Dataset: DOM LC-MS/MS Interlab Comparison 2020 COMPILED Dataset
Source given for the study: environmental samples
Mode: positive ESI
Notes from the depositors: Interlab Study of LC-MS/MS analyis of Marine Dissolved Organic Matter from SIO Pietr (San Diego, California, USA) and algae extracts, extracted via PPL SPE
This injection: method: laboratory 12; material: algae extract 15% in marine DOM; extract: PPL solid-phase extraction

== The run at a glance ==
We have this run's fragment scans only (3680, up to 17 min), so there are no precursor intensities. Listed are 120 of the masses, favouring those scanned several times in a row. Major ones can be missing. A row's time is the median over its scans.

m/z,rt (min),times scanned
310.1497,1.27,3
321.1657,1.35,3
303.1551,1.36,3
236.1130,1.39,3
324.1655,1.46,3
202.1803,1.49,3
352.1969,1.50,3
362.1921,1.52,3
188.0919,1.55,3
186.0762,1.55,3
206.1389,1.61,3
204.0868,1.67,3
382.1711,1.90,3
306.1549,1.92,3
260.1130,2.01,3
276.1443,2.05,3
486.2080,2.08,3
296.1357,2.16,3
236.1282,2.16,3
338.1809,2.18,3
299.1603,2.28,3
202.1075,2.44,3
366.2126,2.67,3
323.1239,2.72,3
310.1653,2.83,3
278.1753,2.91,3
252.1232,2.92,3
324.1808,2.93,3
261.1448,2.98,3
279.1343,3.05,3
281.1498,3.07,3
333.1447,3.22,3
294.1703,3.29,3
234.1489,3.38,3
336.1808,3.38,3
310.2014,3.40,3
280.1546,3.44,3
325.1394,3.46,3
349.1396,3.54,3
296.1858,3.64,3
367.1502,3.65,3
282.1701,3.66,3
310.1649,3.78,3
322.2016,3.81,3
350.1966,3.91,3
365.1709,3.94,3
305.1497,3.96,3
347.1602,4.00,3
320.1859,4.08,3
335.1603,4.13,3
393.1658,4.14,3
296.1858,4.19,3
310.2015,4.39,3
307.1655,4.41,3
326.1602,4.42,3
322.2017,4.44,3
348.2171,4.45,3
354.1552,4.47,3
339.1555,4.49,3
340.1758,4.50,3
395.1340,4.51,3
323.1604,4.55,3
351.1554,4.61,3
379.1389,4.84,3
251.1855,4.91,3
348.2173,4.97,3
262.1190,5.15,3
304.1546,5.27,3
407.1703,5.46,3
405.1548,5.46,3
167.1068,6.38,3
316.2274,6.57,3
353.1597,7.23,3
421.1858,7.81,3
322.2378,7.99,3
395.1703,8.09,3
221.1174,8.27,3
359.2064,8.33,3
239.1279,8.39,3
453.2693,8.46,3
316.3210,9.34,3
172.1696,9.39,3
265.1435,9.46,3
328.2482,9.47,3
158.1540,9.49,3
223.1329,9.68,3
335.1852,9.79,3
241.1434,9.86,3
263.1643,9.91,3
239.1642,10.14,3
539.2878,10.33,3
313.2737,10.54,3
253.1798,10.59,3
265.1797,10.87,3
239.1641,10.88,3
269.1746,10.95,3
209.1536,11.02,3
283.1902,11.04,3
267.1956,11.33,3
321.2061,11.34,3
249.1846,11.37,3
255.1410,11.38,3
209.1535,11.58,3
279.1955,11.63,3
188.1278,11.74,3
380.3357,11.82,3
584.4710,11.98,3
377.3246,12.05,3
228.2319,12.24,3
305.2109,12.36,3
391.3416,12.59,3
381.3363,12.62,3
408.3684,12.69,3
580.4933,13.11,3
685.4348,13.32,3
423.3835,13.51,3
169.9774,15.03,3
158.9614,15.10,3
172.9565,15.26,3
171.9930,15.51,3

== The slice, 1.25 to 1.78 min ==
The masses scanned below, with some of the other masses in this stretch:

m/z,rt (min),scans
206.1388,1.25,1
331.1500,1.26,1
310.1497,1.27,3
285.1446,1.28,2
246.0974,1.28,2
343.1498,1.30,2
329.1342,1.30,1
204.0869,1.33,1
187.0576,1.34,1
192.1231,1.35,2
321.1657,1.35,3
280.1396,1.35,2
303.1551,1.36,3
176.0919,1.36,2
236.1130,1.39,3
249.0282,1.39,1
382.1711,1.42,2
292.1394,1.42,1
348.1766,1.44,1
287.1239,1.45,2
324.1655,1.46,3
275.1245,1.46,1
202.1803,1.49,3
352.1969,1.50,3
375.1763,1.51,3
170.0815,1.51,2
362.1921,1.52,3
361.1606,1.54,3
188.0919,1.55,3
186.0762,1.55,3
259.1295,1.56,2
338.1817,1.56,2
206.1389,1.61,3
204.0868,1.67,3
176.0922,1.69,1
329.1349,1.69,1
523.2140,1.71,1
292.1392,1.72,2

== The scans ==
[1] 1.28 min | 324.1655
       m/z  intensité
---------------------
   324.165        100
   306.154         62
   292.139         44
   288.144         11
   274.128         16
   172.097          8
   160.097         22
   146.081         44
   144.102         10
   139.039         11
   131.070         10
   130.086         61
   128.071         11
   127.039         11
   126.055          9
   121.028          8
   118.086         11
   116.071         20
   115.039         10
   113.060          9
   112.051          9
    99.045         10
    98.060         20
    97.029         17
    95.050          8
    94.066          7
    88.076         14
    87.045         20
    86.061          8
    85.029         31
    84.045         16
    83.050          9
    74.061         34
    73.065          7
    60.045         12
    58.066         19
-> C13H26NO8+; most likely C13H25NO8 as [M+H]+. No structure assigned.
Peak assignments:
  58.066 C3H8N+
  60.045 C2H6NO+
  73.065 C4H9O+
  74.061 C3H8NO+
  83.050 C5H7O+
  84.045 C4H6NO+
  85.029 C4H5O2+
  86.061 C4H8NO+
  87.045 C4H7O2+
  88.076 C4H10NO+
  94.066 C6H8N+
  95.050 C6H7O+
  97.029 C5H5O2+
  98.060 C5H8NO+
  99.045 C5H7O2+
  113.060 C6H9O2+
  115.039 C5H7O3+
  116.071 C5H10NO2+
  118.086 C5H12NO2+
  121.028 C7H5O2+
  126.055 C6H8NO2+
  127.039 C6H7O3+
  128.071 C6H10NO2+
  130.086 C6H12NO2+
  131.070 C6H11O3+
  139.039 C7H7O3+
  144.102 C7H14NO2+
  146.081 C6H12NO3+
  160.097 C7H14NO3+
  172.097 C8H14NO3+
  274.128 C12H20NO6+
  288.144 C13H22NO6+ (loss of 2 H2O)
  292.139 C12H22NO7+ (loss of CH4O)
  324.165 C13H26NO8+ (precursor)

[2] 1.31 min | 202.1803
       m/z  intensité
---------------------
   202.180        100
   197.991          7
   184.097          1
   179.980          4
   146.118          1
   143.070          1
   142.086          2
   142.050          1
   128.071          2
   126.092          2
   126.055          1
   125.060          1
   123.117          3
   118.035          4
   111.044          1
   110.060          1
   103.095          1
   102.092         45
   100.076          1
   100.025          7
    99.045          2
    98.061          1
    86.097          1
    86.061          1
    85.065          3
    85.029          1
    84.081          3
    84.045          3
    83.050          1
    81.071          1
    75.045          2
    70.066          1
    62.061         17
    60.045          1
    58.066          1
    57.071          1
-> [M+H]+ of C11H23NO2, probably 4-Hydroxy-1-(2-hydroxyethyl)-2,2,6,6-tetramethylpiperidine, CC1(C)CC(O)CC(C)(C)N1CCO. Likely class: Piperidines.
Peak assignments:
  62.061 C2H8NO+
  75.045 C3H7O2+
  84.045 C4H6NO+
  84.081 C5H10N+ tetrahydropyridinium (piperidine type)
  85.065 C5H9O+
  102.092 C5H12NO+
  123.117 C9H15+
  202.180 C11H24NO2+ (precursor)
Possible structures for C11H23NO2 [M+H]+ (probability):
  73% 4-Hydroxy-1-(2-hydroxyethyl)-2,2,6,6-tetramethylpiperidine, CC1(C)CC(O)CC(C)(C)N1CCO
  4% 1-(2-hydroxyethyl)-2,2,5,6-tetramethylpiperidin-4-ol, CC1C(O)CC(C)(C)N(CCO)C1C
  4% 1-(2-hydroxyethyl)-2,2,5,5-tetramethylpiperidin-4-ol, CC1(C)CN(CCO)C(C)(C)CC1O
  19% none of these

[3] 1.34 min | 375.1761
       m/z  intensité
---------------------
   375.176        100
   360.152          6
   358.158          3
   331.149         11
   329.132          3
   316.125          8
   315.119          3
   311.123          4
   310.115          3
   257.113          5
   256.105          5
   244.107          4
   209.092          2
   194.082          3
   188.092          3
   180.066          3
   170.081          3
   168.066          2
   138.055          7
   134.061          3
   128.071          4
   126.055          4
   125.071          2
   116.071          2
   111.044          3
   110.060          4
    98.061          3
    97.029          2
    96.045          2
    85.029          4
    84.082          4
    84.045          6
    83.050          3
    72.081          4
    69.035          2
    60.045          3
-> C16H27N2O8+; most likely C16H26N2O8 as [M+H]+. No structure assigned. This scan alone may not settle the call.
Peak assignments:
  60.045 C2H6NO+
  69.035 C4H5O+
  72.081 C4H10N+
  83.050 C5H7O+
  84.045 C4H6NO+
  84.082 C5H10N+
  85.029 C4H5O2+
  96.045 C5H6NO+
  97.029 C5H5O2+
  98.061 C5H8NO+
  110.060 C6H8NO+
  111.044 C6H7O2+
  116.071 C5H10NO2+
  125.071 C6H9N2O+
  126.055 C6H8NO2+
  128.071 C6H10NO2+
  134.061 C8H8NO+
  138.055 C7H8NO2+
  168.066 C8H10NO3+
  170.081 C8H12NO3+
  180.066 C9H10NO3+
  188.092 C8H14NO4+
  194.082 C10H12NO3+
  244.107 C10H16N2O5+•
  256.105 C11H16N2O5+•
  257.113 C11H17N2O5+
  315.119 C13H19N2O7+ (loss of C3H8O)
  375.176 C16H27N2O8+ (precursor)

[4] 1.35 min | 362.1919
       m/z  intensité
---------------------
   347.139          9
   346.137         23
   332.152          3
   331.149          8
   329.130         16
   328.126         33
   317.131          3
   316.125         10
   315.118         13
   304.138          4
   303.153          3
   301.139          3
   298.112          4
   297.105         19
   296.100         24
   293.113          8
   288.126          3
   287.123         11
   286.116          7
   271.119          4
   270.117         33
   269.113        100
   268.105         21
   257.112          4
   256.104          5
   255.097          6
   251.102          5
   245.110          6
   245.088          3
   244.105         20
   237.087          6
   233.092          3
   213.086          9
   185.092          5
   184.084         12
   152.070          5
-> Likely calcium adduct ion: CaC15H34N2O3S+.

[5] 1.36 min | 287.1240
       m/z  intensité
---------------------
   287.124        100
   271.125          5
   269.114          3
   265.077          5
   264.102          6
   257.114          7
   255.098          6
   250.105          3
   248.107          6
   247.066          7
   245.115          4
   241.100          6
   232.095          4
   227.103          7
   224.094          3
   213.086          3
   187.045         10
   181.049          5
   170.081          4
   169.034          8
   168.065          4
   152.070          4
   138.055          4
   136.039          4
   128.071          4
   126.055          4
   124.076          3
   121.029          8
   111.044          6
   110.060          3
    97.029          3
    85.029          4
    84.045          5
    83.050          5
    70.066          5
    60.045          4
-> Composition C12H19N2O6+; not identified further. This ion alone may not settle the call.
Peak assignments:
  60.045 C2H6NO+
  70.066 C4H8N+
  83.050 C5H7O+
  84.045 C4H6NO+
  85.029 C4H5O2+
  97.029 C5H5O2+
  110.060 C6H8NO+
  111.044 C6H7O2+
  121.029 C7H5O2+
  124.076 C7H10NO+
  126.055 C6H8NO2+
  128.071 C6H10NO2+
  136.039 C7H6NO2+
  138.055 C7H8NO2+
  152.070 C8H10NO2+
  168.065 C8H10NO3+
  181.049 C9H9O4+
  227.103 C10H15N2O4+ (loss of C2H4O2)
  245.115 C10H17N2O5+ (loss of C2H2O)
  255.098 C11H15N2O5+ (loss of CH4O)
  257.114 C11H17N2O5+ (loss of CH2O)
  269.114 C12H17N2O5+ (loss of H2O)
  287.124 C12H19N2O6+ (precursor)

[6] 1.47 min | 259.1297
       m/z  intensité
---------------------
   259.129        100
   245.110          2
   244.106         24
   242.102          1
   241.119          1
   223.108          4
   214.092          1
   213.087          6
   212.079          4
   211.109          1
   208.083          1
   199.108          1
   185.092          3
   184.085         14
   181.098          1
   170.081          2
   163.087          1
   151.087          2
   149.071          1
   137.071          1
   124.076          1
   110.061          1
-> C11H19N2O5+; most likely C11H18N2O5 as [M+H]+. No structure assigned.
Peak assignments:
  151.087 C8H11N2O+
  170.081 C8H12NO3+ (loss of C3H7NO2)
  184.085 C8H12N2O3+•
  185.092 C8H13N2O3+ (loss of C3H6O2)
  199.108 C9H15N2O3+ (loss of C2H4O2)
  212.079 C9H12N2O4+•
  213.087 C9H13N2O4+ (loss of C2H6O)
  223.108 C11H15N2O3+ (loss of 2 H2O)
  241.119 C11H17N2O4+ (loss of H2O)
  244.106 C10H16N2O5+•
  259.129 C11H19N2O5+ (precursor)
Possible structures for C11H18N2O5 [M+H]+ (probability):
  29% aplysiapalythine C, CN=C1CC(O)(CO)CC(NCC(=O)O)=C1OC
  6% COC1=C(NC=C(O)CO)CC(O)(CO)CC1=N (in silico)
  65% none of these

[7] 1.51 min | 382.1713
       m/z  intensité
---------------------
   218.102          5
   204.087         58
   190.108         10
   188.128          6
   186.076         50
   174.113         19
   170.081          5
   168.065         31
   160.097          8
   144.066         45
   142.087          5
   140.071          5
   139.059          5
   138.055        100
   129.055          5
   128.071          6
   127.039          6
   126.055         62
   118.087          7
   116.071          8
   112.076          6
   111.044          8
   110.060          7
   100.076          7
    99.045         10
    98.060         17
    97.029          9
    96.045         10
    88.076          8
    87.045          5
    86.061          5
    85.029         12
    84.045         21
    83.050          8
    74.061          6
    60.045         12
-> C15H28NO10+; most likely C15H27NO10 as [M+H]+. No structure assigned. Likely class: Organooxygen compounds.
Peak assignments:
  60.045 C2H6NO+
  74.061 C3H8NO+
  83.050 C5H7O+
  84.045 C4H6NO+
  85.029 C4H5O2+
  86.061 C4H8NO+
  87.045 C4H7O2+
  88.076 C4H10NO+
  96.045 C5H6NO+
  97.029 C5H5O2+
  98.060 C5H8NO+
  99.045 C5H7O2+
  100.076 C5H10NO+
  110.060 C6H8NO+
  111.044 C6H7O2+
  112.076 C6H10NO+
  116.071 C5H10NO2+
  118.087 C5H12NO2+
  126.055 C6H8NO2+
  127.039 C6H7O3+
  128.071 C6H10NO2+
  129.055 C6H9O3+
  138.055 C7H8NO2+
  140.071 C7H10NO2+
  142.087 C7H12NO2+
  144.066 C6H10NO3+
  160.097 C7H14NO3+
  168.065 C8H10NO3+
  170.081 C8H12NO3+
  174.113 C8H16NO3+
  186.076 C8H12NO4+
  188.128 C9H18NO3+
  190.108 C8H16NO4+
  204.087 C8H14NO5+
  218.102 C9H16NO5+

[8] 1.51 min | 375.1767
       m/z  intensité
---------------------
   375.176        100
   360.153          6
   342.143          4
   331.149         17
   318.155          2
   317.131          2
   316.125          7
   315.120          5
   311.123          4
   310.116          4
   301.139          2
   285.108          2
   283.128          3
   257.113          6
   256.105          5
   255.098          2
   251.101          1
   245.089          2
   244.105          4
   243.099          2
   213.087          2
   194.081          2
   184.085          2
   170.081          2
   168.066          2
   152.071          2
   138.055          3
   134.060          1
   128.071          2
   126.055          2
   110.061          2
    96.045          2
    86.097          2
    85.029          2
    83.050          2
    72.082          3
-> C16H27N2O8+; most likely C16H26N2O8 as [M+H]+. No structure assigned.
Peak assignments:
  72.082 C4H10N+
  83.050 C5H7O+
  85.029 C4H5O2+
  86.097 C5H12N+
  96.045 C5H6NO+
  110.061 C6H8NO+
  126.055 C6H8NO2+
  128.071 C6H10NO2+
  134.060 C8H8NO+
  138.055 C7H8NO2+
  152.071 C8H10NO2+
  168.066 C8H10NO3+
  170.081 C8H12NO3+
  184.085 C8H12N2O3+•
  194.081 C10H12NO3+
  213.087 C9H13N2O4+
  243.099 C10H15N2O5+
  244.105 C10H16N2O5+•
  245.089 C10H15NO6+•
  255.098 C11H15N2O5+
  256.105 C11H16N2O5+•
  257.113 C11H17N2O5+
  310.116 C14H18N2O6+•
  315.120 C13H19N2O7+ (loss of C3H8O)
  318.155 C14H24NO7+ (loss of C2H3NO)
  342.143 C15H22N2O7+•
  360.153 C15H24N2O8+•
  375.176 C16H27N2O8+ (precursor)

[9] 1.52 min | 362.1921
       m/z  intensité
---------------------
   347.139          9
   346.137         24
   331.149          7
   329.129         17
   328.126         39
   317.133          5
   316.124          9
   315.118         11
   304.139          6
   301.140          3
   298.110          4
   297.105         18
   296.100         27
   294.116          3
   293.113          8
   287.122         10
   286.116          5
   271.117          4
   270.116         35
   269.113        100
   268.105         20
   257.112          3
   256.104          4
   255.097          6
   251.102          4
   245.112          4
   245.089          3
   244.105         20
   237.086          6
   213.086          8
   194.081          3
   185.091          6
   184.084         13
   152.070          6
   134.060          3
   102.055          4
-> Likely calcium adduct ion: CaC15H34N2O3S+.

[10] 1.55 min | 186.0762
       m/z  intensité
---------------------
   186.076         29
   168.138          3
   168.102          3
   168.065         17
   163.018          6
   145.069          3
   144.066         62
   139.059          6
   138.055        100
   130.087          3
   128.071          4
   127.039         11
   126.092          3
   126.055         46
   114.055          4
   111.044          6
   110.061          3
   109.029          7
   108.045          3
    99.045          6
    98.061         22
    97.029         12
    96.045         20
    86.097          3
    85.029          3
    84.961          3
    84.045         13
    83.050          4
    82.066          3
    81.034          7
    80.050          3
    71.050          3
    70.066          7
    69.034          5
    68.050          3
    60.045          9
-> Composition C8H12NO4+; not identified further.
Peak assignments:
  60.045 C2H6NO+
  69.034 C4H5O+
  70.066 C4H8N+
  81.034 C5H5O+
  83.050 C5H7O+
  84.045 C4H6NO+
  96.045 C5H6NO+ (loss of C3H6O3)
  97.029 C5H5O2+ (loss of C3H7NO2)
  98.061 C5H8NO+ (loss of C3H4O3)
  99.045 C5H7O2+ (loss of C3H5NO2)
  109.029 C6H5O2+ (loss of C2H7NO2)
  111.044 C6H7O2+ (loss of C2H5NO2)
  126.055 C6H8NO2+ (loss of C2H4O2)
  127.039 C6H7O3+ (loss of C2H5NO)
  128.071 C6H10NO2+ (loss of C2H2O2)
  138.055 C7H8NO2+ (loss of CH4O2)
  144.066 C6H10NO3+ (loss of C2H2O)
  168.065 C8H10NO3+ (loss of H2O)
  186.076 C8H12NO4+ (precursor)

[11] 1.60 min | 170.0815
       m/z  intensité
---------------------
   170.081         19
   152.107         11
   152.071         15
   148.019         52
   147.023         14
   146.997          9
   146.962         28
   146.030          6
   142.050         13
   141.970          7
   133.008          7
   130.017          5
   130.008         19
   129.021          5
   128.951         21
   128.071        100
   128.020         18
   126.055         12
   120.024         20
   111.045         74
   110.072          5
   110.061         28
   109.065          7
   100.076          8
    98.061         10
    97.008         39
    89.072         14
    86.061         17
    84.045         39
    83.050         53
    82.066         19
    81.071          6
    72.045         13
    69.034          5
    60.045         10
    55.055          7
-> Composition C8H12NO3+; not identified further.
Peak assignments:
  55.055 C4H7+
  60.045 C2H6NO+
  69.034 C4H5O+
  72.045 C3H6NO+ (loss of C5H6O2)
  81.071 C6H9+ (loss of C2H3NO3)
  82.066 C5H8N+ (loss of C3H4O3)
  83.050 C5H7O+ (loss of C3H5NO2)
  84.045 C4H6NO+ (loss of C4H6O2)
  86.061 C4H8NO+ (loss of C4H4O2)
  98.061 C5H8NO+ (loss of C3H4O2)
  100.076 C5H10NO+ (loss of C3H2O2)
  109.065 C7H9O+ (loss of CH3NO2)
  110.061 C6H8NO+ (loss of C2H4O2)
  111.045 C6H7O2+ (loss of C2H5NO)
  126.055 C6H8NO2+ (loss of C2H4O)
  128.071 C6H10NO2+ (loss of C2H2O)
  142.050 C6H8NO3+ (loss of C2H4)
  152.071 C8H10NO2+ (loss of H2O)
  170.081 C8H12NO3+ (precursor)

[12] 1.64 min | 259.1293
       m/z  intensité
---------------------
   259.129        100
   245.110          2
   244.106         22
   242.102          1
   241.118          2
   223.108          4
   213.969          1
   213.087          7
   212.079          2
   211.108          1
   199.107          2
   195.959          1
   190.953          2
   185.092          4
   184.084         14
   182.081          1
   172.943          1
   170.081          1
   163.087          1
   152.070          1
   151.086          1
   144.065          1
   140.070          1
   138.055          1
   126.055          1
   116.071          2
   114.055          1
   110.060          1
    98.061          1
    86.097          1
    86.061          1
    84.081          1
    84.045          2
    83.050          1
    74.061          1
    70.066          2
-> Composition C11H19N2O5+; not identified further.
Peak assignments:
  70.066 C4H8N+
  74.061 C3H8NO+
  84.045 C4H6NO+
  84.081 C5H10N+
  86.097 C5H12N+
  98.061 C5H8NO+
  110.060 C6H8NO+
  114.055 C5H8NO2+
  116.071 C5H10NO2+
  126.055 C6H8NO2+
  140.070 C7H10NO2+
  151.086 C8H11N2O+
  152.070 C8H10NO2+
  170.081 C8H12NO3+ (loss of C3H7NO2)
  184.084 C8H12N2O3+•
  185.092 C8H13N2O3+ (loss of C3H6O2)
  199.107 C9H15N2O3+ (loss of C2H4O2)
  211.108 C10H15N2O3+ (loss of CH4O2)
  213.087 C9H13N2O4+ (loss of C2H6O)
  223.108 C11H15N2O3+ (loss of 2 H2O)
  242.102 C11H16NO5+ (loss of NH3)
  244.106 C10H16N2O5+•
  259.129 C11H19N2O5+ (precursor)

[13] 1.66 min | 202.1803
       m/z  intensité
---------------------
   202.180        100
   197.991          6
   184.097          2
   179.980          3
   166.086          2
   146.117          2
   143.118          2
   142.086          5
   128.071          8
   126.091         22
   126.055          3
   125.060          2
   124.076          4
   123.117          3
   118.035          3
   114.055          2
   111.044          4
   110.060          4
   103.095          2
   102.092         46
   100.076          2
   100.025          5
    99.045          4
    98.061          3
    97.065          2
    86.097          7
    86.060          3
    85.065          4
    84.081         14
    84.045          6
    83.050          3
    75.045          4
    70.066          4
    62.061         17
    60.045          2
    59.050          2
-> C11H24NO2+; most likely C11H23NO2 as [M+H]+. No structure assigned.
Peak assignments:
  59.050 C3H7O+
  60.045 C2H6NO+
  62.061 C2H8NO+
  70.066 C4H8N+
  75.045 C3H7O2+
  83.050 C5H7O+
  84.045 C4H6NO+
  84.081 C5H10N+
  85.065 C5H9O+
  86.060 C4H8NO+
  86.097 C5H12N+
  97.065 C6H9O+
  98.061 C5H8NO+
  99.045 C5H7O2+
  100.076 C5H10NO+
  102.092 C5H12NO+
  123.117 C9H15+
  146.117 C7H16NO2+ (loss of C4H8)
  202.180 C11H24NO2+ (precursor)
Possible structures for C11H23NO2 [M+H]+ (probability):
  21% 4-Hydroxy-1-(2-hydroxyethyl)-2,2,6,6-tetramethylpiperidine, CC1(C)CC(O)CC(C)(C)N1CCO
  79% none of these

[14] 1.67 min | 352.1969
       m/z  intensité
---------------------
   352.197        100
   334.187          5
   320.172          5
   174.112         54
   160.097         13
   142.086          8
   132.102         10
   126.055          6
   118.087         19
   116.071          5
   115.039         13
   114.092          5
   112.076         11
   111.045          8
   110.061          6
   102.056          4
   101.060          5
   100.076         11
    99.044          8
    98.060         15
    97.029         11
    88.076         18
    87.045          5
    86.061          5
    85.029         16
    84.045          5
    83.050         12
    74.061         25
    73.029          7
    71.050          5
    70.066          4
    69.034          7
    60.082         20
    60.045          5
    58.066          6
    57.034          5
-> C15H30NO8+; most likely C15H29NO8 as [M+H]+. No structure assigned. Likely class: Organooxygen compounds.
Peak assignments:
  57.034 C3H5O+
  58.066 C3H8N+
  60.045 C2H6NO+
  60.082 C3H10N+
  69.034 C4H5O+
  70.066 C4H8N+
  71.050 C4H7O+
  73.029 C3H5O2+
  74.061 C3H8NO+
  83.050 C5H7O+
  84.045 C4H6NO+
  85.029 C4H5O2+
  86.061 C4H8NO+
  87.045 C4H7O2+
  88.076 C4H10NO+
  97.029 C5H5O2+
  98.060 C5H8NO+
  99.044 C5H7O2+
  100.076 C5H10NO+
  101.060 C5H9O2+
  102.056 C4H8NO2+
  110.061 C6H8NO+
  111.045 C6H7O2+
  112.076 C6H10NO+
  114.092 C6H12NO+
  115.039 C5H7O3+
  116.071 C5H10NO2+
  118.087 C5H12NO2+
  126.055 C6H8NO2+
  132.102 C6H14NO2+
  142.086 C7H12NO2+
  160.097 C7H14NO3+
  174.112 C8H16NO3+
  320.172 C14H26NO7+ (loss of CH4O)
  334.187 C15H28NO7+ (loss of H2O)
  352.197 C15H30NO8+ (precursor)

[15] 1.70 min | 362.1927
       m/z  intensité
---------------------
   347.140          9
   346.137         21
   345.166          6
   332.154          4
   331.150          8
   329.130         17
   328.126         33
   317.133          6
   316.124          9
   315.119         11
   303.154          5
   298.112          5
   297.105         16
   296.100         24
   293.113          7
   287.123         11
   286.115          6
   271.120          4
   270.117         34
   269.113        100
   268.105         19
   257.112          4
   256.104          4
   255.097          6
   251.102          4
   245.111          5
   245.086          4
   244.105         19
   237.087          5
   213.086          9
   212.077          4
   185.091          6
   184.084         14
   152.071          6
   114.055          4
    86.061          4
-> Likely calcium adduct ion: CaC15H34N2O3S+.

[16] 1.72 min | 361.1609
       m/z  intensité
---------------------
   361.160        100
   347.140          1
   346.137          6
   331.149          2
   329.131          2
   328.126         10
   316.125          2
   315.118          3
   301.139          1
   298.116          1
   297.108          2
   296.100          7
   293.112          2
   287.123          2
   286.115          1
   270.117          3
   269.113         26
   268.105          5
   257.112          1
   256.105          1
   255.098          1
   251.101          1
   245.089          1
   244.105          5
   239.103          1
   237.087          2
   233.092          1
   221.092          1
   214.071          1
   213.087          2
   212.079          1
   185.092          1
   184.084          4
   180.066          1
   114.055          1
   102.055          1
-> C15H25N2O8+; most likely C15H24N2O8 as [M+H]+. No structure assigned.

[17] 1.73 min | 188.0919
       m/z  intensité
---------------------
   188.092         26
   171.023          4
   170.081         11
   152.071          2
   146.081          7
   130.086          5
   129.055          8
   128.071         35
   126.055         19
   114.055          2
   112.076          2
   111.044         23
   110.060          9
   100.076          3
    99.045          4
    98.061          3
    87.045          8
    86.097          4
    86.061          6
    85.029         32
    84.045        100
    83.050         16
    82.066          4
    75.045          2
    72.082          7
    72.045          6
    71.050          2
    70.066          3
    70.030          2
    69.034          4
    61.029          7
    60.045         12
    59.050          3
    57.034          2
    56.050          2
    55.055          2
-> Composition C8H14NO4+; not identified further.
Peak assignments:
  60.045 C2H6NO+
  61.029 C2H5O2+
  72.045 C3H6NO+
  72.082 C4H10N+
  82.066 C5H8N+
  83.050 C5H7O+
  84.045 C4H6NO+
  85.029 C4H5O2+
  86.061 C4H8NO+
  87.045 C4H7O2+
  110.060 C6H8NO+ (loss of C2H6O3)
  111.044 C6H7O2+ (loss of C2H7NO2)
  126.055 C6H8NO2+ (loss of C2H6O2)
  128.071 C6H10NO2+ (loss of C2H4O2)
  129.055 C6H9O3+ (loss of C2H5NO)
  130.086 C6H12NO2+ (loss of C2H2O2)
  146.081 C6H12NO3+ (loss of C2H2O)
  170.081 C8H12NO3+ (loss of H2O)
  188.092 C8H14NO4+ (precursor)

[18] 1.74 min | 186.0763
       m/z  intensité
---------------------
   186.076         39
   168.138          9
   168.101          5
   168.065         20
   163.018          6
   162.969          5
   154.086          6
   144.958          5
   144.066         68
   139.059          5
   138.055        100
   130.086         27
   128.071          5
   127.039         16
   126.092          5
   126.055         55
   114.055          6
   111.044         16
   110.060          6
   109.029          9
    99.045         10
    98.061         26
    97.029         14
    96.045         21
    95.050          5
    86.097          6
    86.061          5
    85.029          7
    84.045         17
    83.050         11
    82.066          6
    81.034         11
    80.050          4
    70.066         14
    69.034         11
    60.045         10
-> Composition C8H12NO4+; not identified further.
Peak assignments:
  60.045 C2H6NO+
  69.034 C4H5O+
  70.066 C4H8N+
  80.050 C5H6N+
  81.034 C5H5O+
  82.066 C5H8N+
  83.050 C5H7O+
  84.045 C4H6NO+
  85.029 C4H5O2+
  86.061 C4H8NO+
  86.097 C5H12N+ (loss of C3O4)
  95.050 C6H7O+ (loss of C2H5NO3)
  96.045 C5H6NO+ (loss of C3H6O3)
  97.029 C5H5O2+ (loss of C3H7NO2)
  98.061 C5H8NO+ (loss of C3H4O3)
  99.045 C5H7O2+ (loss of C3H5NO2)
  109.029 C6H5O2+ (loss of C2H7NO2)
  110.060 C6H8NO+ (loss of C2H4O3)
  111.044 C6H7O2+ (loss of C2H5NO2)
  114.055 C5H8NO2+ (loss of C3H4O2)
  126.055 C6H8NO2+ (loss of C2H4O2)
  127.039 C6H7O3+ (loss of C2H5NO)
  128.071 C6H10NO2+ (loss of C2H2O2)
  130.086 C6H12NO2+ (loss of C2O2)
  138.055 C7H8NO2+ (loss of CH4O2)
  144.066 C6H10NO3+ (loss of C2H2O)
  168.065 C8H10NO3+ (loss of H2O)
  186.076 C8H12NO4+ (precursor)

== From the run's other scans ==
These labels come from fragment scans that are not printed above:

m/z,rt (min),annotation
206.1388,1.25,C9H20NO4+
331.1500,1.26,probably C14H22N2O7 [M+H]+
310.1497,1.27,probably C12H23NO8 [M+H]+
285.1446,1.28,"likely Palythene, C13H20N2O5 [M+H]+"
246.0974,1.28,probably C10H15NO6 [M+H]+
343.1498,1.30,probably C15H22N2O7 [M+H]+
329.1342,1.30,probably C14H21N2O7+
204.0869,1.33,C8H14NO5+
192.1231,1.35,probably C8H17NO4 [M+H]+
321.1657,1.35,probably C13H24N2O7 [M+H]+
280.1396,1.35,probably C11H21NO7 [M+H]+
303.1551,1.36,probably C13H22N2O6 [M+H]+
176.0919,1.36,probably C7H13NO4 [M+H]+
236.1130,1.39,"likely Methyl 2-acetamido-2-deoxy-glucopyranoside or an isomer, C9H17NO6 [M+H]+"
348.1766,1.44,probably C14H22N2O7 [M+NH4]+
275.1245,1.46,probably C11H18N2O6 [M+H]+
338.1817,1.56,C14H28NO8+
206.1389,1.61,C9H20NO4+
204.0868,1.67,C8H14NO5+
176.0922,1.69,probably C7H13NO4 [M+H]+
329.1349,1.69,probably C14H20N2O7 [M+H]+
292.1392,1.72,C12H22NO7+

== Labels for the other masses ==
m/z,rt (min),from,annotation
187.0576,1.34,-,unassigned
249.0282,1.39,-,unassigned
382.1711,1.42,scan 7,probably C15H27NO10 [M+H]+
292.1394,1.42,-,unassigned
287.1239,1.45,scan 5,probably C12H19N2O6+
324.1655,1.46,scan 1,probably C13H25NO8 [M+H]+
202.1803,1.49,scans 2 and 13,"likely 4-Hydroxy-1-(2-hydroxyethyl)-2,2,6,6-tetramethylpiperidine, C11H23NO2 [M+H]+, usually a lab contaminant"
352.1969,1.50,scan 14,probably C15H29NO8 [M+H]+
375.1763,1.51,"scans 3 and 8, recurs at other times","probably C16H26N2O8 [M+H]+ (perhaps background, or a peak's tail)"
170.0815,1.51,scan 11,C8H12NO3+
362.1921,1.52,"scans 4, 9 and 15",probably a calcium adduct ion
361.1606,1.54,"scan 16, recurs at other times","probably C15H24N2O8 [M+H]+ (perhaps background, or a peak's tail)"
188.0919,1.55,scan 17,C8H14NO4+
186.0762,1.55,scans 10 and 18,C8H12NO4+
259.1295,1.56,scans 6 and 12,probably C11H18N2O5 [M+H]+
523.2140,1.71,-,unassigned